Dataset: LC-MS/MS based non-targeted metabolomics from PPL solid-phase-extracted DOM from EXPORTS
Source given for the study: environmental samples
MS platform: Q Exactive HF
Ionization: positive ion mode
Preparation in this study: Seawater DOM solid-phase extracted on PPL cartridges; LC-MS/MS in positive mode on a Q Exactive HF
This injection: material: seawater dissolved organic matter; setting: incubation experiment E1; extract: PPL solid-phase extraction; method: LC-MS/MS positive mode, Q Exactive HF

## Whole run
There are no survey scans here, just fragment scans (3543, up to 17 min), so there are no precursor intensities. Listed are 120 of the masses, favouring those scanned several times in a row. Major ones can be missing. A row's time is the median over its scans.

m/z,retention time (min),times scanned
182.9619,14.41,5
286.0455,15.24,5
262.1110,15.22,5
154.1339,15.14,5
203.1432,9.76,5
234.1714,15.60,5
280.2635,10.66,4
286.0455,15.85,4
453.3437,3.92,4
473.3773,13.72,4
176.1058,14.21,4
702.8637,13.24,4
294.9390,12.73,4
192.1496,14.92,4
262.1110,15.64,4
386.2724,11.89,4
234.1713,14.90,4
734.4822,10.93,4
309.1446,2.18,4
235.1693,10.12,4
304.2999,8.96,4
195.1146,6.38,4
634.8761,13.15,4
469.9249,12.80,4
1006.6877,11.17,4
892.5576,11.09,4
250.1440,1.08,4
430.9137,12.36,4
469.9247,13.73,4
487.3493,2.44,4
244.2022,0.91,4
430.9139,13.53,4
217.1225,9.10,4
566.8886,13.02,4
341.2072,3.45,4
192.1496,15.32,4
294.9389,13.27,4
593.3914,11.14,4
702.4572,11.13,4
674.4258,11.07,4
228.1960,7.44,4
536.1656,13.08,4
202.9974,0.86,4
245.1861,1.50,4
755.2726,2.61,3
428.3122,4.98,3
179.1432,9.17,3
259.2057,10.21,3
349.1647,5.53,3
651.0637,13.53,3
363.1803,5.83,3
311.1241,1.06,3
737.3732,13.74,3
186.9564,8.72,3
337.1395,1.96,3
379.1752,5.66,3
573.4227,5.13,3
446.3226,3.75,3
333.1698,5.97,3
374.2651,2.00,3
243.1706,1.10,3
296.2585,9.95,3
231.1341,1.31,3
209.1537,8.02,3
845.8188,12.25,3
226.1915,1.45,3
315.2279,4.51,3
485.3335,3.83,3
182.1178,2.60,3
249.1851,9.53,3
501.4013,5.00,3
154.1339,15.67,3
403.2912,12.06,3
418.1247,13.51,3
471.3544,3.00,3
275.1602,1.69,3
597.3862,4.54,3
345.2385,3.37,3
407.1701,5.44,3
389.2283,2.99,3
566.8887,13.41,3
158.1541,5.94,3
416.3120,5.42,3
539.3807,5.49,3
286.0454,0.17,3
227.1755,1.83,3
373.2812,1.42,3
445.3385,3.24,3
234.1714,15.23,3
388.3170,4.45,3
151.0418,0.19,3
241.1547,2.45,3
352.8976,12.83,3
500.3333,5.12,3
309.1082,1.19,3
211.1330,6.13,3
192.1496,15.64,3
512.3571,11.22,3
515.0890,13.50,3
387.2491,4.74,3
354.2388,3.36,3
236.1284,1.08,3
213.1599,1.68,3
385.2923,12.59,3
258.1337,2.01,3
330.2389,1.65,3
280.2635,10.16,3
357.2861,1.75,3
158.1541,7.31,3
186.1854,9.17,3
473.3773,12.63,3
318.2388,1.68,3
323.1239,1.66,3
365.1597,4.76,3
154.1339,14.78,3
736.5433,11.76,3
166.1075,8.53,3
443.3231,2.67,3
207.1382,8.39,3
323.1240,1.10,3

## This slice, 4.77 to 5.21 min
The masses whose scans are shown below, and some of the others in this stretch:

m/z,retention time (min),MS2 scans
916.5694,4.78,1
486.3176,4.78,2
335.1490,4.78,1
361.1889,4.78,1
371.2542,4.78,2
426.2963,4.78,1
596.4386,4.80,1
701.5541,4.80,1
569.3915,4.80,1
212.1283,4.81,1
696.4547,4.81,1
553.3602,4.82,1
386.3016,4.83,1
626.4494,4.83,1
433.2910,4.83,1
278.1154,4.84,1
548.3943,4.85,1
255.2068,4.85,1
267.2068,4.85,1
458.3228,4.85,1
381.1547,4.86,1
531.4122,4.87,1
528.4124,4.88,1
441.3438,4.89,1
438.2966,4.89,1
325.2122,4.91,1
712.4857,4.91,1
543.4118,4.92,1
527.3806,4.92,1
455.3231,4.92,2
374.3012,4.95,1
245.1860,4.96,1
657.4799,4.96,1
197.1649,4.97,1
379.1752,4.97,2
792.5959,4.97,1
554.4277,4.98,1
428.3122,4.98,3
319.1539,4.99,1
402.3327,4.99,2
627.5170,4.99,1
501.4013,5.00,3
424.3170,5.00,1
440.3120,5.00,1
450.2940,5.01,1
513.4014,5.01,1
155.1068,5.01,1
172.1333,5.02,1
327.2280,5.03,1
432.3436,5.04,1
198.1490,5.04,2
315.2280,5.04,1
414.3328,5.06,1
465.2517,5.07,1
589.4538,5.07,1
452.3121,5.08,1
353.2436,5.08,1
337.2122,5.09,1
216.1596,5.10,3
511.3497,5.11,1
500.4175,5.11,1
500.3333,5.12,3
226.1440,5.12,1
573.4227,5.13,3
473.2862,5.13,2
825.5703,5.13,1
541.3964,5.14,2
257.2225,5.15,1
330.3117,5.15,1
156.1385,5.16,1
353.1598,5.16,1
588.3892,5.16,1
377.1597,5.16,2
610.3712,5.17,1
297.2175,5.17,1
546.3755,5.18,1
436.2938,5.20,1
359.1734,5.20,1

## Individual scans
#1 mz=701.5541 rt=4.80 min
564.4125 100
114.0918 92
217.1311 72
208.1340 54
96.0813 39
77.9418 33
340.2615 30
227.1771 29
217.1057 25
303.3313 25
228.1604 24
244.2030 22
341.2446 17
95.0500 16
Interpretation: Low-mass fragments fit 114.0918 C6H12NO+, 96.0813 C6H10N+. No confident formula. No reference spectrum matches.

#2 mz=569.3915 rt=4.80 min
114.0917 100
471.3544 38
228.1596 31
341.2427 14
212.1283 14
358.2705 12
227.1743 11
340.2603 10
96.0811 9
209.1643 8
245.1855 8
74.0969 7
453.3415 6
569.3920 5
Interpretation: Low-mass fragments fit 114.0917 C6H12NO+, 96.0811 C6H10N+, 74.0969 C4H12N+. No confident formula. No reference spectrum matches.

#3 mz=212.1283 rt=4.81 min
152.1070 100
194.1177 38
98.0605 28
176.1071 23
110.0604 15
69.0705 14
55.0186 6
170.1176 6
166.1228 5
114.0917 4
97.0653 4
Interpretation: Likely formula C11H17NO3 ([M+H]+, ion C11H18NO3+). Confidence 0.86.
Structure candidates for C11H17NO3 [M+H]+, most likely first: 6-(pent-4-ynoylamino)hexanoic acid, C#CCCC(=O)NCCCCCC(=O)O 18%; something else 82%
Annotated peaks: m/z 194.1177 C11H16NO2+ (H2O lost); m/z 176.1071 C11H14NO+ (2 H2O lost); m/z 170.1176 C9H16NO2+ (C2H2O lost); m/z 166.1228 C10H16NO+ (CH2O2 lost); m/z 152.1070 C9H14NO+ (C2H4O2 lost); m/z 114.0917 C6H12NO+ (C5H6O2 lost); m/z 110.0604 C6H8NO+ (C5H10O2 lost); m/z 98.0605 C5H8NO+ (C6H10O2 lost); m/z 97.0653 C6H9O+ (C5H9NO2 lost); m/z 69.0705 C5H9+ (C6H9NO3 lost); m/z 55.0186 C3H3O+ (C8H15NO2 lost)

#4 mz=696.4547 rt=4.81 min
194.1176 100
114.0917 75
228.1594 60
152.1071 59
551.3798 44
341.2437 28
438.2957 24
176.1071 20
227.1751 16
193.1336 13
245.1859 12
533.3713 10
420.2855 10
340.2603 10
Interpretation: Low-mass fragments fit 152.1071 C9H14NO+, 114.0917 C6H12NO+. No confident formula. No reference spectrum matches.

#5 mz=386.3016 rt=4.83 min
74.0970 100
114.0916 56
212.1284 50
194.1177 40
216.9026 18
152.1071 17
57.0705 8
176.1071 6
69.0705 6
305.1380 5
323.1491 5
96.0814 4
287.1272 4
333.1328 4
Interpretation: Ranked ion formulas (unconfirmed): C20H40N3O4+, score 0.69. Top candidate: [M+H]+ of C20H39N3O4. Under C20H40N3O4+: fragment formulas: 212.1284 C11H18NO3+, 194.1177 C11H16NO2+, 176.1071 C11H14NO+, 152.1071 C9H14NO+, 114.0916 C6H12NO+, 96.0814 C6H10N+, 74.0970 C4H12N+, 69.0705 C5H9+, 57.0705 C4H9+. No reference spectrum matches.

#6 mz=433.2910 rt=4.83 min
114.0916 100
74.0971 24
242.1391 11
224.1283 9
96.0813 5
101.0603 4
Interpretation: Tentative composition C21H41N2O7+. Confidence 0.53.
Annotated peaks: m/z 242.1391 C12H20NO4+ (C9H21NO3 lost); m/z 224.1283 C12H18NO3+; m/z 114.0916 C6H12NO+; m/z 101.0603 C5H9O2+; m/z 96.0813 C6H10N+; m/z 74.0971 C4H12N+

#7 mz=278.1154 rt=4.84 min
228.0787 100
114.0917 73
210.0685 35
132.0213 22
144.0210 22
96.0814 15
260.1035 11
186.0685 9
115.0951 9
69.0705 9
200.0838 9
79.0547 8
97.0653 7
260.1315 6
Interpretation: Ranked ion formulas (unconfirmed): C11H21NO5P+, score 0.90. Top candidate: [M+H]+ of C11H20NO5P. Under C11H21NO5P+: peaks explained: 228.0787 C10H15NO3P+, 114.0917 C6H12NO+, 97.0653 C6H9O+, 96.0814 C6H10N+, 79.0547 C6H7+, 69.0705 C5H9+. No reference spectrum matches.

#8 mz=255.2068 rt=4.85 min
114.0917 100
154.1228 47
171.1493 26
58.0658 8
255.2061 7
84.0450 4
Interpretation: The ion is C14H27N2O2+. Confidence 1.00. Likely class: Fatty Acyls.
Annotated peaks: m/z 255.2061 C14H27N2O2+ (precursor); m/z 171.1493 C9H19N2O+ (C5H8O lost); m/z 154.1228 C9H16NO+ (C5H11NO lost); m/z 114.0917 C6H12NO+ (C8H15NO lost); m/z 84.0450 C4H6NO+ (C10H21NO lost); m/z 58.0658 C3H8N+ (C11H19NO2 lost)

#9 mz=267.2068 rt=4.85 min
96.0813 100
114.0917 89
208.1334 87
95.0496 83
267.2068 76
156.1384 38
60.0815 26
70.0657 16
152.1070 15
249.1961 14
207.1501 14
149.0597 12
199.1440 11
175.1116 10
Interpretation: Tentative composition C15H27N2O2+. Confidence 0.79.
Annotated peaks: m/z 267.2068 C15H27N2O2+ (precursor); m/z 249.1961 C15H25N2O+ (H2O lost); m/z 208.1334 C12H18NO2+ (C3H9N lost); m/z 207.1501 C12H19N2O+ (C3H8O lost); m/z 199.1440 C10H19N2O2+ (C5H8 lost); m/z 175.1116 C12H15O+; m/z 156.1384 C9H18NO+ (C6H9NO lost); m/z 152.1070 C9H14NO+ (C6H13NO lost); m/z 114.0917 C6H12NO+ (C9H15NO lost); m/z 96.0813 C6H10N+ (C9H17NO2 lost); m/z 95.0496 C6H7O+ (C9H20N2O lost); m/z 70.0657 C4H8N+ (C11H19NO2 lost); m/z 60.0815 C3H10N+

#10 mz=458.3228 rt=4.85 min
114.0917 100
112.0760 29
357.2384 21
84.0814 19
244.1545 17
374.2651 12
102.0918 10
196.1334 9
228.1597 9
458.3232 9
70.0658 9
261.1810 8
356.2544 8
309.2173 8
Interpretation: Likely formula C23H43N3O6 ([M+H]+, ion C23H44N3O6+). Confidence 0.92.
Annotated peaks: m/z 458.3232 C23H44N3O6+ (precursor); m/z 261.1810 C12H25N2O4+ (C11H19NO2 lost); m/z 244.1545 C12H22NO4+; m/z 228.1597 C12H22NO3+; m/z 196.1334 C11H18NO2+; m/z 114.0917 C6H12NO+; m/z 112.0760 C6H10NO+; m/z 102.0918 C5H12NO+; m/z 84.0814 C5H10N+; m/z 70.0658 C4H8N+

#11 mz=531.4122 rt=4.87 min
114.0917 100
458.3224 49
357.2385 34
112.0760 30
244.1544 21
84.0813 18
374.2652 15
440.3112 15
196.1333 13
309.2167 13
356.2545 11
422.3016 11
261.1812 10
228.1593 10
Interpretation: Low-mass fragments fit 114.0917 C6H12NO+, 112.0760 C6H10NO+, 84.0813 C5H10N+. Commonly read as 84.0813 (lysine or pipecolate immonium), though other structures fit. No confident formula. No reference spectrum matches.

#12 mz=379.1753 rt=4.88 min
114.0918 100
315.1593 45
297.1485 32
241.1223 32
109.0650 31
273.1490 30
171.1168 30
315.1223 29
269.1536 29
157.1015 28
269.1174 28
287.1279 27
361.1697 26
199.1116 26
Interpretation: Likely formula C20H26O7 ([M+H]+, ion C20H27O7+). Confidence 0.95.
Annotated peaks: m/z 315.1593 C19H23O4+ (CH2O2 + H2O lost); m/z 287.1279 C17H19O4+ (C3H8O3 lost); m/z 273.1490 C17H21O3+ (C3H6O4 lost); m/z 269.1536 C18H21O2+ (C2H6O5 lost); m/z 269.1174 C17H17O3+; m/z 241.1223 C16H17O2+ (C4H10O5 lost); m/z 199.1116 C14H15O+ (C6H12O6 lost); m/z 171.1168 C13H15+; m/z 157.1015 C12H13+; m/z 109.0650 C7H9O+

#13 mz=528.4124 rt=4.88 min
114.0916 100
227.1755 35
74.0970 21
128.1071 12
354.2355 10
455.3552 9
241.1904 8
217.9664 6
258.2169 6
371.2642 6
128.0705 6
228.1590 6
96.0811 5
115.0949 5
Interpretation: Low-mass fragments fit 128.1071 C7H14NO+, 114.0916 C6H12NO+, 96.0811 C6H10N+, 74.0970 C4H12N+. No confident formula. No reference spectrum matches.

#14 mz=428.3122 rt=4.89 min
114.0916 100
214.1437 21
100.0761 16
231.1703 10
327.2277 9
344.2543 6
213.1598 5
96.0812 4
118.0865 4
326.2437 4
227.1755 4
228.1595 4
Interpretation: Likely formula C22H41N3O5 ([M+H]+, ion C22H42N3O5+). Confidence 0.93. Likely class: Fatty Acyls.
Annotated peaks: m/z 231.1703 C11H23N2O3+ (C11H19NO2 lost); m/z 228.1595 C12H22NO3+; m/z 227.1755 C12H23N2O2+; m/z 214.1437 C11H20NO3+; m/z 213.1598 C11H21N2O2+; m/z 118.0865 C5H12NO2+; m/z 114.0916 C6H12NO+; m/z 100.0761 C5H10NO+; m/z 96.0812 C6H10N+

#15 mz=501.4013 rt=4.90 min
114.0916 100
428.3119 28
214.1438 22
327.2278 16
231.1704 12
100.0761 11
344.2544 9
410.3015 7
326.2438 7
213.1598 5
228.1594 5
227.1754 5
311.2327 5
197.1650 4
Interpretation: Low-mass fragments fit 114.0916 C6H12NO+, 100.0761 C5H10NO+. No confident formula. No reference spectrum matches.

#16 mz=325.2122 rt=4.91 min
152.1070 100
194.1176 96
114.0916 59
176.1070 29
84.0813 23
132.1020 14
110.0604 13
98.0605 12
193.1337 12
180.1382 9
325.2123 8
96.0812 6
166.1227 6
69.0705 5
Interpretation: Likely formula C17H28N2O4 ([M+H]+, ion C17H29N2O4+). Confidence 0.93. Likely class: Fatty Acyls.
Annotated peaks: m/z 325.2123 C17H29N2O4+ (precursor); m/z 194.1176 C11H16NO2+ (C6H13NO2 lost); m/z 193.1337 C11H17N2O+ (C6H12O3 lost); m/z 180.1382 C11H18NO+ (C6H11NO3 lost); m/z 176.1070 C11H14NO+ (C6H15NO3 lost); m/z 166.1227 C10H16NO+ (C7H13NO3 lost); m/z 152.1070 C9H14NO+ (C8H15NO3 lost); m/z 132.1020 C6H14NO2+ (C11H15NO2 lost); m/z 114.0916 C6H12NO+; m/z 110.0604 C6H8NO+; m/z 98.0605 C5H8NO+; m/z 96.0812 C6H10N+; m/z 84.0813 C5H10N+; m/z 69.0705 C5H9+

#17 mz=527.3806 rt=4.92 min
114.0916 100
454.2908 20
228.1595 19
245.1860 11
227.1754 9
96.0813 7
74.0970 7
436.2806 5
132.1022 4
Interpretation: Likely formula C27H50N4O6 ([M+H]+, ion C27H51N4O6+). Confidence 0.81. Likely class: Fatty Acyls. A better scan would help confirm this.
Annotated peaks: m/z 245.1860 C12H25N2O3+; m/z 228.1595 C12H22NO3+; m/z 227.1754 C12H23N2O2+; m/z 132.1022 C6H14NO2+; m/z 114.0916 C6H12NO+; m/z 96.0813 C6H10N+; m/z 74.0970 C4H12N+

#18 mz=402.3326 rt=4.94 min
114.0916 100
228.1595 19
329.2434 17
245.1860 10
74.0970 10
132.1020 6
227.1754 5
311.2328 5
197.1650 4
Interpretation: Tentative composition C21H44N3O4+. Confidence 0.60.
Annotated peaks: m/z 245.1860 C12H25N2O3+ (C9H19NO lost); m/z 228.1595 C12H22NO3+ (C9H22N2O lost); m/z 227.1754 C12H23N2O2+ (C9H21NO2 lost); m/z 197.1650 C11H21N2O+; m/z 132.1020 C6H14NO2+; m/z 114.0916 C6H12NO+; m/z 74.0970 C4H12N+

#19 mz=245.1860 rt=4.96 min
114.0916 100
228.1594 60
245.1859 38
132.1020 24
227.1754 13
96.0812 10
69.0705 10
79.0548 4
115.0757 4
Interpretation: The ion is C12H25N2O3+. Confidence 1.00. Likely class: Fatty Acyls.
Annotated peaks: m/z 245.1859 C12H25N2O3+ (precursor); m/z 228.1594 C12H22NO3+ (NH3 lost); m/z 227.1754 C12H23N2O2+ (H2O lost); m/z 132.1020 C6H14NO2+ (C6H11NO lost); m/z 115.0757 C6H11O2+ (C6H14N2O lost); m/z 114.0916 C6H12NO+ (C6H13NO2 lost); m/z 96.0812 C6H10N+ (C6H15NO3 lost); m/z 79.0548 C6H7+; m/z 69.0705 C5H9+ (C7H16N2O3 lost)

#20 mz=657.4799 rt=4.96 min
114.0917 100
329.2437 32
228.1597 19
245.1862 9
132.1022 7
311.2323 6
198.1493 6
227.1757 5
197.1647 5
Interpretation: Low-mass fragments fit 132.1022 C6H14NO2+, 114.0917 C6H12NO+. No confident formula. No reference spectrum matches.

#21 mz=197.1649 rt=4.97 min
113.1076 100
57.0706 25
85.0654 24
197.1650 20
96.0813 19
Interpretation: Likely formula C11H20N2O ([M+H]+, ion C11H21N2O+). Confidence 0.95.
Annotated peaks: m/z 197.1650 C11H21N2O+ (precursor); m/z 113.1076 C6H13N2+ (C5H8O lost); m/z 96.0813 C6H10N+ (C5H11NO lost); m/z 85.0654 C5H9O+ (C6H12N2 lost); m/z 57.0706 C4H9+ (C7H12N2O lost)

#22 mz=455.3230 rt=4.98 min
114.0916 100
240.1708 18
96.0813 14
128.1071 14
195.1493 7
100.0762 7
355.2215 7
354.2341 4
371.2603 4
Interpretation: Low-mass fragments fit 128.1071 C7H14NO+, 114.0916 C6H12NO+, 100.0762 C5H10NO+, 96.0813 C6H10N+. Ranked ion formulas (unconfirmed): C23H43N4O5+, score 0.40. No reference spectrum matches.

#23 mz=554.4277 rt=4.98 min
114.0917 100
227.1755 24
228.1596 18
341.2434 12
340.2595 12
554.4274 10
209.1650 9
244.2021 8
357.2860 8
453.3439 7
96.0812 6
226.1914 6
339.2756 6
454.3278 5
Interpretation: Likely formula C29H55N5O5 ([M+H]+, ion C29H56N5O5+). Confidence 0.98.
Annotated peaks: m/z 554.4274 C29H56N5O5+ (precursor); m/z 453.3439 C24H45N4O4+ (C5H11NO lost); m/z 341.2434 C16H31N5O3+•; m/z 244.2021 C12H26N3O2+; m/z 228.1596 C12H22NO3+; m/z 227.1755 C12H23N2O2+; m/z 226.1914 C12H24N3O+; m/z 209.1650 C12H21N2O+; m/z 114.0917 C6H12NO+; m/z 96.0812 C6H10N+

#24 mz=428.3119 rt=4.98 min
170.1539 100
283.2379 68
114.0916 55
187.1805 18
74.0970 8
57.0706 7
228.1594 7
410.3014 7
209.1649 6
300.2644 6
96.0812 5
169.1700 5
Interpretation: Likely formula C22H41N3O5 ([M+H]+, ion C22H42N3O5+). Confidence 0.98. Likely class: Fatty Acyls.
Annotated peaks: m/z 228.1594 C12H22NO3+; m/z 209.1649 C12H21N2O+; m/z 187.1805 C10H23N2O+; m/z 170.1539 C10H20NO+; m/z 169.1700 C10H21N2+; m/z 114.0916 C6H12NO+; m/z 96.0812 C6H10N+; m/z 74.0970 C4H12N+; m/z 57.0706 C4H9+

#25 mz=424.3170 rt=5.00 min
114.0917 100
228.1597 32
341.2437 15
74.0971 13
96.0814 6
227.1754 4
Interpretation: Level 4: C23H41N3O4 | [M+H]+.
Annotated peaks: m/z 341.2437 C18H33N2O4+ (C5H9N lost); m/z 228.1597 C12H22NO3+ (C11H20N2O lost); m/z 227.1754 C12H23N2O2+ (C11H19NO2 lost); m/z 114.0917 C6H12NO+; m/z 96.0814 C6H10N+; m/z 74.0971 C4H12N+

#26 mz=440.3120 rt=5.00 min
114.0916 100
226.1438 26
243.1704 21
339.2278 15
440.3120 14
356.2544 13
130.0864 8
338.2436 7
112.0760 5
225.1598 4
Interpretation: The ion is C23H42N3O5+. Confidence 0.97.
Annotated peaks: m/z 440.3120 C23H42N3O5+ (precursor); m/z 243.1704 C12H23N2O3+ (C11H19NO2 lost); m/z 226.1438 C12H20NO3+; m/z 225.1598 C12H21N2O2+; m/z 130.0864 C6H12NO2+; m/z 114.0916 C6H12NO+; m/z 112.0760 C6H10NO+

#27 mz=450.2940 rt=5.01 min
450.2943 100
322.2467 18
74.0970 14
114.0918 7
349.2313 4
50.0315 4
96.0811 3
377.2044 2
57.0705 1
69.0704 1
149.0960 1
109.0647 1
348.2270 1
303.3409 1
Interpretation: Appears at about the same time as scan 14, and together they fit one molecule, C22H41N3O5, as [M+H]+ there and [M+Na]+ here. The ion is then C22H41N3NaO5+.
Annotated peaks: m/z 450.2943 C22H41N3NaO5+ (precursor); m/z 348.2270 C17H31N3NaO3+ (C5H10O2 lost); m/z 322.2467 C16H33N3NaO2+ (C6H8O3 lost); m/z 149.0960 C10H13O+; m/z 114.0918 C6H12NO+; m/z 109.0647 C7H9O+; m/z 96.0811 C6H10N+; m/z 74.0970 C4H12N+; m/z 69.0704 C5H9+; m/z 57.0705 C4H9+

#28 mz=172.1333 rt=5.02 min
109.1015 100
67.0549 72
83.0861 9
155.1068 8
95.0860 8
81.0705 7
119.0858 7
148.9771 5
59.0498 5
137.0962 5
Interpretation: The ion is C9H18NO2+. Confidence 1.00.
Annotated peaks: m/z 155.1068 C9H15O2+ (NH3 lost); m/z 137.0962 C9H13O+ (H2O + NH3 lost); m/z 119.0858 C9H11+ (2 H2O + NH3 lost); m/z 109.1015 C8H13+ (CH5NO2 lost); m/z 95.0860 C7H11+ (C2H7NO2 lost); m/z 83.0861 C6H11+ (C3H7NO2 lost); m/z 81.0705 C6H9+ (C3H9NO2 lost); m/z 67.0549 C5H7+ (C4H11NO2 lost); m/z 59.0498 C3H7O+ (C6H11NO lost)

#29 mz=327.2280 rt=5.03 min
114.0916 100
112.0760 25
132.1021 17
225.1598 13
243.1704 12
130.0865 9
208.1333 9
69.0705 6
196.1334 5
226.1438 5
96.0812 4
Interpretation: The ion is C17H31N2O4+. Confidence 0.99.
Annotated peaks: m/z 243.1704 C12H23N2O3+ (C5H8O lost); m/z 226.1438 C12H20NO3+ (C5H11NO lost); m/z 225.1598 C12H21N2O2+ (C5H10O2 lost); m/z 208.1333 C12H18NO2+ (C5H13NO2 lost); m/z 196.1334 C11H18NO2+ (C6H13NO2 lost); m/z 132.1021 C6H14NO2+ (C11H17NO2 lost); m/z 130.0865 C6H12NO2+ (C11H19NO2 lost); m/z 114.0916 C6H12NO+; m/z 112.0760 C6H10NO+; m/z 96.0812 C6H10N+; m/z 69.0705 C5H9+

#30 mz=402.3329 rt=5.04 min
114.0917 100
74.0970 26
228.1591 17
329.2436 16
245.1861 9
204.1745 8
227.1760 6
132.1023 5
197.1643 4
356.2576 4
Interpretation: Tentative composition C21H44N3O4+. Confidence 0.60.
Annotated peaks: m/z 245.1861 C12H25N2O3+ (C9H19NO lost); m/z 227.1760 C12H23N2O2+ (C9H21NO2 lost); m/z 204.1745 C14H22N+; m/z 132.1023 C6H14NO2+; m/z 114.0917 C6H12NO+; m/z 74.0970 C4H12N+

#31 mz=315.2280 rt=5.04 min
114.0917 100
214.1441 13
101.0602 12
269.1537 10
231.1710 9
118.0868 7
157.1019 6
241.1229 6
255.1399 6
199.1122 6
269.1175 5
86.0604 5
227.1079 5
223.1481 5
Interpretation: Likely formula C16H30N2O4 ([M+H]+, ion C16H31N2O4+). Confidence 0.88.
Annotated peaks: m/z 231.1710 C11H23N2O3+ (C5H8O lost); m/z 214.1441 C11H20NO3+ (C5H11NO lost); m/z 157.1019 C12H13+; m/z 118.0868 C5H12NO2+ (C11H19NO2 lost); m/z 114.0917 C6H12NO+; m/z 101.0602 C5H9O2+; m/z 86.0604 C4H8NO+

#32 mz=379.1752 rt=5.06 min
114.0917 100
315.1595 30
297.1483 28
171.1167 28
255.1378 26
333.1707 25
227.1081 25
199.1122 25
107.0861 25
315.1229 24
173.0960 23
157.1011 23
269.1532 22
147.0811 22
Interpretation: Likely formula C20H26O7 ([M+H]+, ion C20H27O7+). Confidence 0.94.
Annotated peaks: m/z 333.1707 C19H25O5+ (CH2O2 lost); m/z 315.1595 C19H23O4+ (CH2O2 + H2O lost); m/z 315.1229 C18H19O5+; m/z 227.1081 C15H15O2+ (C5H12O5 lost); m/z 199.1122 C14H15O+ (C6H12O6 lost); m/z 173.0960 C12H13O+; m/z 171.1167 C13H15+; m/z 157.1011 C12H13+; m/z 147.0811 C10H11O+; m/z 107.0861 C8H11+

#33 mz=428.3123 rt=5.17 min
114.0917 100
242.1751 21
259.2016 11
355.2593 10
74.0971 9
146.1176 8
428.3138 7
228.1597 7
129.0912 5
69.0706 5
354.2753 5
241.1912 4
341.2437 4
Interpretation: Likely formula C22H41N3O5 ([M+H]+, ion C22H42N3O5+). Confidence 0.97.
Structure candidates for C22H41N3O5 [M+H]+, most likely first: CCC(=O)NCCCCCC(=O)NCCCCCC(=O)NCCCCCC(=O)OC (in silico) 17%; something else 83%
Annotated peaks: m/z 428.3138 C22H42N3O5+ (precursor); m/z 341.2437 C18H33N2O4+ (C4H9NO lost); m/z 259.2016 C13H27N2O3+ (C9H15NO2 lost); m/z 242.1751 C13H24NO3+ (C9H18N2O2 lost); m/z 241.1912 C13H25N2O2+ (C9H17NO3 lost); m/z 228.1597 C12H22NO3+; m/z 146.1176 C7H16NO2+; m/z 129.0912 C7H13O2+; m/z 114.0917 C6H12NO+; m/z 74.0971 C4H12N+; m/z 69.0706 C5H9+

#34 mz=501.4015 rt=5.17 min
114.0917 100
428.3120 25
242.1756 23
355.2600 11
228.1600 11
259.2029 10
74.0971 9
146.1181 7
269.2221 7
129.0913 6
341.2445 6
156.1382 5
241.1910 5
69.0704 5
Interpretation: Low-mass fragments fit 146.1181 C7H16NO2+, 129.0913 C7H13O2+, 114.0917 C6H12NO+, 74.0971 C4H12N+. No confident formula. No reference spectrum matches.

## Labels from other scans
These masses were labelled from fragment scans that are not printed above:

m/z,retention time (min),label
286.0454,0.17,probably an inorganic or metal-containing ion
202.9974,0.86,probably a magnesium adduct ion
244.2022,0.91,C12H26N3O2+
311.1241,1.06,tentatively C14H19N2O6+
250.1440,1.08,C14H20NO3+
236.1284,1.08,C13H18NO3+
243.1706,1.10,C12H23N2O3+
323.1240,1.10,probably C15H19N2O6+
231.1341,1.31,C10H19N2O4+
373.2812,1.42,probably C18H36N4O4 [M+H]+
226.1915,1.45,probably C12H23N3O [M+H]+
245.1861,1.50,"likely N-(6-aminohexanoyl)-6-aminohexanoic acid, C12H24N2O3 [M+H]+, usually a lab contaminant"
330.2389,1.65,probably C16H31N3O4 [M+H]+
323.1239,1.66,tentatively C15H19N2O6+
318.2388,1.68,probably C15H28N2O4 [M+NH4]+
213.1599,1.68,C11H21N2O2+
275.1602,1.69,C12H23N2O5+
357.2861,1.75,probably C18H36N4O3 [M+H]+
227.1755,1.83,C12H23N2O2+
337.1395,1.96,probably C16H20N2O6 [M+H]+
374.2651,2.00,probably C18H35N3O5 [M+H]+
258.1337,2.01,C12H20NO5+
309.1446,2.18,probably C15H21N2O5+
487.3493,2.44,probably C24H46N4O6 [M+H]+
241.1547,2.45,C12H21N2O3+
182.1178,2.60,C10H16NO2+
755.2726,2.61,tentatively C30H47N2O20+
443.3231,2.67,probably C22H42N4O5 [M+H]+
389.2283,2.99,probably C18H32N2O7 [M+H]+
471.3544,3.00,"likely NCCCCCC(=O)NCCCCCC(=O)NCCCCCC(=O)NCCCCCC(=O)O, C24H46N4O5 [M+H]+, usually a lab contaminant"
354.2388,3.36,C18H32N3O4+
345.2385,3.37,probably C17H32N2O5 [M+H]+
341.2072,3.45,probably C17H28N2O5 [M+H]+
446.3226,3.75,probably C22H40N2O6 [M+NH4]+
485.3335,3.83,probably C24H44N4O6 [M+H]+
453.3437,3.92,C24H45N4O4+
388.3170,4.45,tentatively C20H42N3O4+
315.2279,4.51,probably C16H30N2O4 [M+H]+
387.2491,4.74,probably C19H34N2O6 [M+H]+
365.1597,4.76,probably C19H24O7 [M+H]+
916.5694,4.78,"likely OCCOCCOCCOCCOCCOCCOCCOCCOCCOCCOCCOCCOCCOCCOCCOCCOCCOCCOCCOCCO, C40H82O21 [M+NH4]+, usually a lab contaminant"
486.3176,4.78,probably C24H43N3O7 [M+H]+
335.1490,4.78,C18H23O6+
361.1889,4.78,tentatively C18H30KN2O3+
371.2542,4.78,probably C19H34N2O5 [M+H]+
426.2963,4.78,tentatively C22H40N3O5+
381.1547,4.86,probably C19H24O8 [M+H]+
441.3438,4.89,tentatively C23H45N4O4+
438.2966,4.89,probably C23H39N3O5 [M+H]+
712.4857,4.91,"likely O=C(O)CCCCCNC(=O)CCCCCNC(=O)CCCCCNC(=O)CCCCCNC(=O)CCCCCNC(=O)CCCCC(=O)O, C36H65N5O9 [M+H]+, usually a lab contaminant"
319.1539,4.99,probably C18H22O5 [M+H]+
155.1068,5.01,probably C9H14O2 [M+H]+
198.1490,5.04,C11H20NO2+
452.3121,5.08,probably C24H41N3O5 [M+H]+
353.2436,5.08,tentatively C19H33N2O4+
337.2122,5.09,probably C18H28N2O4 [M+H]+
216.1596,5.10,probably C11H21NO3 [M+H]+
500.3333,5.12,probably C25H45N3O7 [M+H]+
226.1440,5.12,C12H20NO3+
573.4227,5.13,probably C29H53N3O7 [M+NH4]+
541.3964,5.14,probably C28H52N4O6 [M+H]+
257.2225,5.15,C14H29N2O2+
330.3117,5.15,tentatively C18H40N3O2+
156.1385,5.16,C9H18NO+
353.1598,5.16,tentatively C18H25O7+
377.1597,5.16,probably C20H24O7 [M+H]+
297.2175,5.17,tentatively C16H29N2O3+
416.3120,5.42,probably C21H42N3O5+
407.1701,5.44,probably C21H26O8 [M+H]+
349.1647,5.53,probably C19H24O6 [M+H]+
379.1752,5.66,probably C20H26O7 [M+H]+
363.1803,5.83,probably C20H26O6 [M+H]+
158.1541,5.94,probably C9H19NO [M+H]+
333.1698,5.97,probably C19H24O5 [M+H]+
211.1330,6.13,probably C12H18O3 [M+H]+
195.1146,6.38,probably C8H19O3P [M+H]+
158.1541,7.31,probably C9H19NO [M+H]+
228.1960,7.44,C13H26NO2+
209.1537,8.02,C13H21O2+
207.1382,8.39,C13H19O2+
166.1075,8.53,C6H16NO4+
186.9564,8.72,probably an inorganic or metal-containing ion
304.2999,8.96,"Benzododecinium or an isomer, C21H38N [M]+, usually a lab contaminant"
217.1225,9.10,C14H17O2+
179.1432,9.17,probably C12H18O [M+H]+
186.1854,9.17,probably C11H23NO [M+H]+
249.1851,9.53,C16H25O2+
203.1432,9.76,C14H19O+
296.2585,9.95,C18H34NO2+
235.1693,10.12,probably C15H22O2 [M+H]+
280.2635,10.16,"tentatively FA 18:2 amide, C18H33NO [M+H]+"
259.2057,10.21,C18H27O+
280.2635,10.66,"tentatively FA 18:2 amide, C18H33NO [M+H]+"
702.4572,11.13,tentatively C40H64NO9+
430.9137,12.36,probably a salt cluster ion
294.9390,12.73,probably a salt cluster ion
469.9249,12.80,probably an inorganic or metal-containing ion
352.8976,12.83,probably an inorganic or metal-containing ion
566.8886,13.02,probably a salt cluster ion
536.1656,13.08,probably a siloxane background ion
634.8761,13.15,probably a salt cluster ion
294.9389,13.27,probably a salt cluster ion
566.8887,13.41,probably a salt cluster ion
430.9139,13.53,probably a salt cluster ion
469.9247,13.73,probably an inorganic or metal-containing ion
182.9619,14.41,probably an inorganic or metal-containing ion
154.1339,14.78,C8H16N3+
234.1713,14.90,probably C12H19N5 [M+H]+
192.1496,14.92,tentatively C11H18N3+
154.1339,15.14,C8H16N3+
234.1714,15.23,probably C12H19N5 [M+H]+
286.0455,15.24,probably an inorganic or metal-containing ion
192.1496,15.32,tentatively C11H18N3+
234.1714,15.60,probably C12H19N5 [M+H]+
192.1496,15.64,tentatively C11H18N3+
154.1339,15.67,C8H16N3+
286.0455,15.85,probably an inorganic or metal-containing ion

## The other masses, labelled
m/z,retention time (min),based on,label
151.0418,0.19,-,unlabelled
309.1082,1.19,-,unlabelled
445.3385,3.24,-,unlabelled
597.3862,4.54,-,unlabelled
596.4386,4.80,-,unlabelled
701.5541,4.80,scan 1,unlabelled
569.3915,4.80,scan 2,unlabelled
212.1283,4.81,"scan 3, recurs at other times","probably C11H17NO3 [M+H]+ (perhaps background, or a peak's tail)"
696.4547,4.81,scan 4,unlabelled
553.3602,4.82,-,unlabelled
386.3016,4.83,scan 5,unlabelled
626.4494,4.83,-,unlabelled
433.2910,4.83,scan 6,tentatively C21H41N2O7+
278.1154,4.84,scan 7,unlabelled
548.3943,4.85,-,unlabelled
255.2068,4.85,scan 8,C14H27N2O2+
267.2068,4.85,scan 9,tentatively C15H27N2O2+
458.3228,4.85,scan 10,probably C23H43N3O6 [M+H]+
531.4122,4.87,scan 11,unlabelled
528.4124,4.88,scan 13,unlabelled
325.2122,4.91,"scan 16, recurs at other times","probably C17H28N2O4 [M+H]+ (perhaps background, or a peak's tail)"
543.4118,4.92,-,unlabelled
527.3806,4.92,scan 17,probably C27H50N4O6 [M+H]+
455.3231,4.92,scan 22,unlabelled
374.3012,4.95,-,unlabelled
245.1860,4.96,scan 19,C12H25N2O3+
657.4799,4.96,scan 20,unlabelled
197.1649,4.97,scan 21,probably C11H20N2O [M+H]+
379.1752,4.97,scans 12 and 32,probably C20H26O7 [M+H]+
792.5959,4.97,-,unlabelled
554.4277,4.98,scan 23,probably C29H55N5O5 [M+H]+
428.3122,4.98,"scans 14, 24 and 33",probably C22H41N3O5 [M+H]+
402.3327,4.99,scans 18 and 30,tentatively C21H44N3O4+
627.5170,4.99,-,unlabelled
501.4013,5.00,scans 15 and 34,unlabelled
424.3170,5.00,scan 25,probably C23H41N3O4 [M+H]+
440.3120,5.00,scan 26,C23H42N3O5+
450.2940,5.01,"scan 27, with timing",probably [M+Na]+ of the molecule that gives 428.3122 (C22H41N3O5)
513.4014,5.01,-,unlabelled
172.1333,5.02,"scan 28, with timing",probably [M+NH4]+ of the molecule that gives 155.1068 (C9H14O2)
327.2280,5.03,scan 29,C17H31N2O4+
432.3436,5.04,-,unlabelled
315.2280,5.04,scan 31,probably C16H30N2O4 [M+H]+
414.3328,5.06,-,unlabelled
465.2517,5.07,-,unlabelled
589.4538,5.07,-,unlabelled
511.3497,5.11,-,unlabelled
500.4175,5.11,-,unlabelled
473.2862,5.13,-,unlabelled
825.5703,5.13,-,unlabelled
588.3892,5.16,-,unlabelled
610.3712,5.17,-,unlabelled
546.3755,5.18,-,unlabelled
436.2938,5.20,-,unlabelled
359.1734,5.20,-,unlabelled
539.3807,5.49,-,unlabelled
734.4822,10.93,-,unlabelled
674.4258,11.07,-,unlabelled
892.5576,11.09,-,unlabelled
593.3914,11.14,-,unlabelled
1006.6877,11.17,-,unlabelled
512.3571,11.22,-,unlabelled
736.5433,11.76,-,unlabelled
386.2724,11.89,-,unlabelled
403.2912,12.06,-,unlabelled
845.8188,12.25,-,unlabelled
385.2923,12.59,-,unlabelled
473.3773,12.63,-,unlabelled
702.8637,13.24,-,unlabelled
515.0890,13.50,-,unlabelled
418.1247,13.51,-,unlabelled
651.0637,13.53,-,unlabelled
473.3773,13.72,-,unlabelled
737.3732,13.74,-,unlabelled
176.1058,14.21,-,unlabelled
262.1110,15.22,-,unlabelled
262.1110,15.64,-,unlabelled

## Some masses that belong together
- At 4.98 min, 2 masses probably come from one molecule, C22H41N3O5: 428.3122 [M+H]+ and 450.2940 [M+Na]+.
- At 5.01 min, 2 masses probably come from one molecule, C9H14O2: 155.1068 [M+H]+ and 172.1333 [M+NH4]+.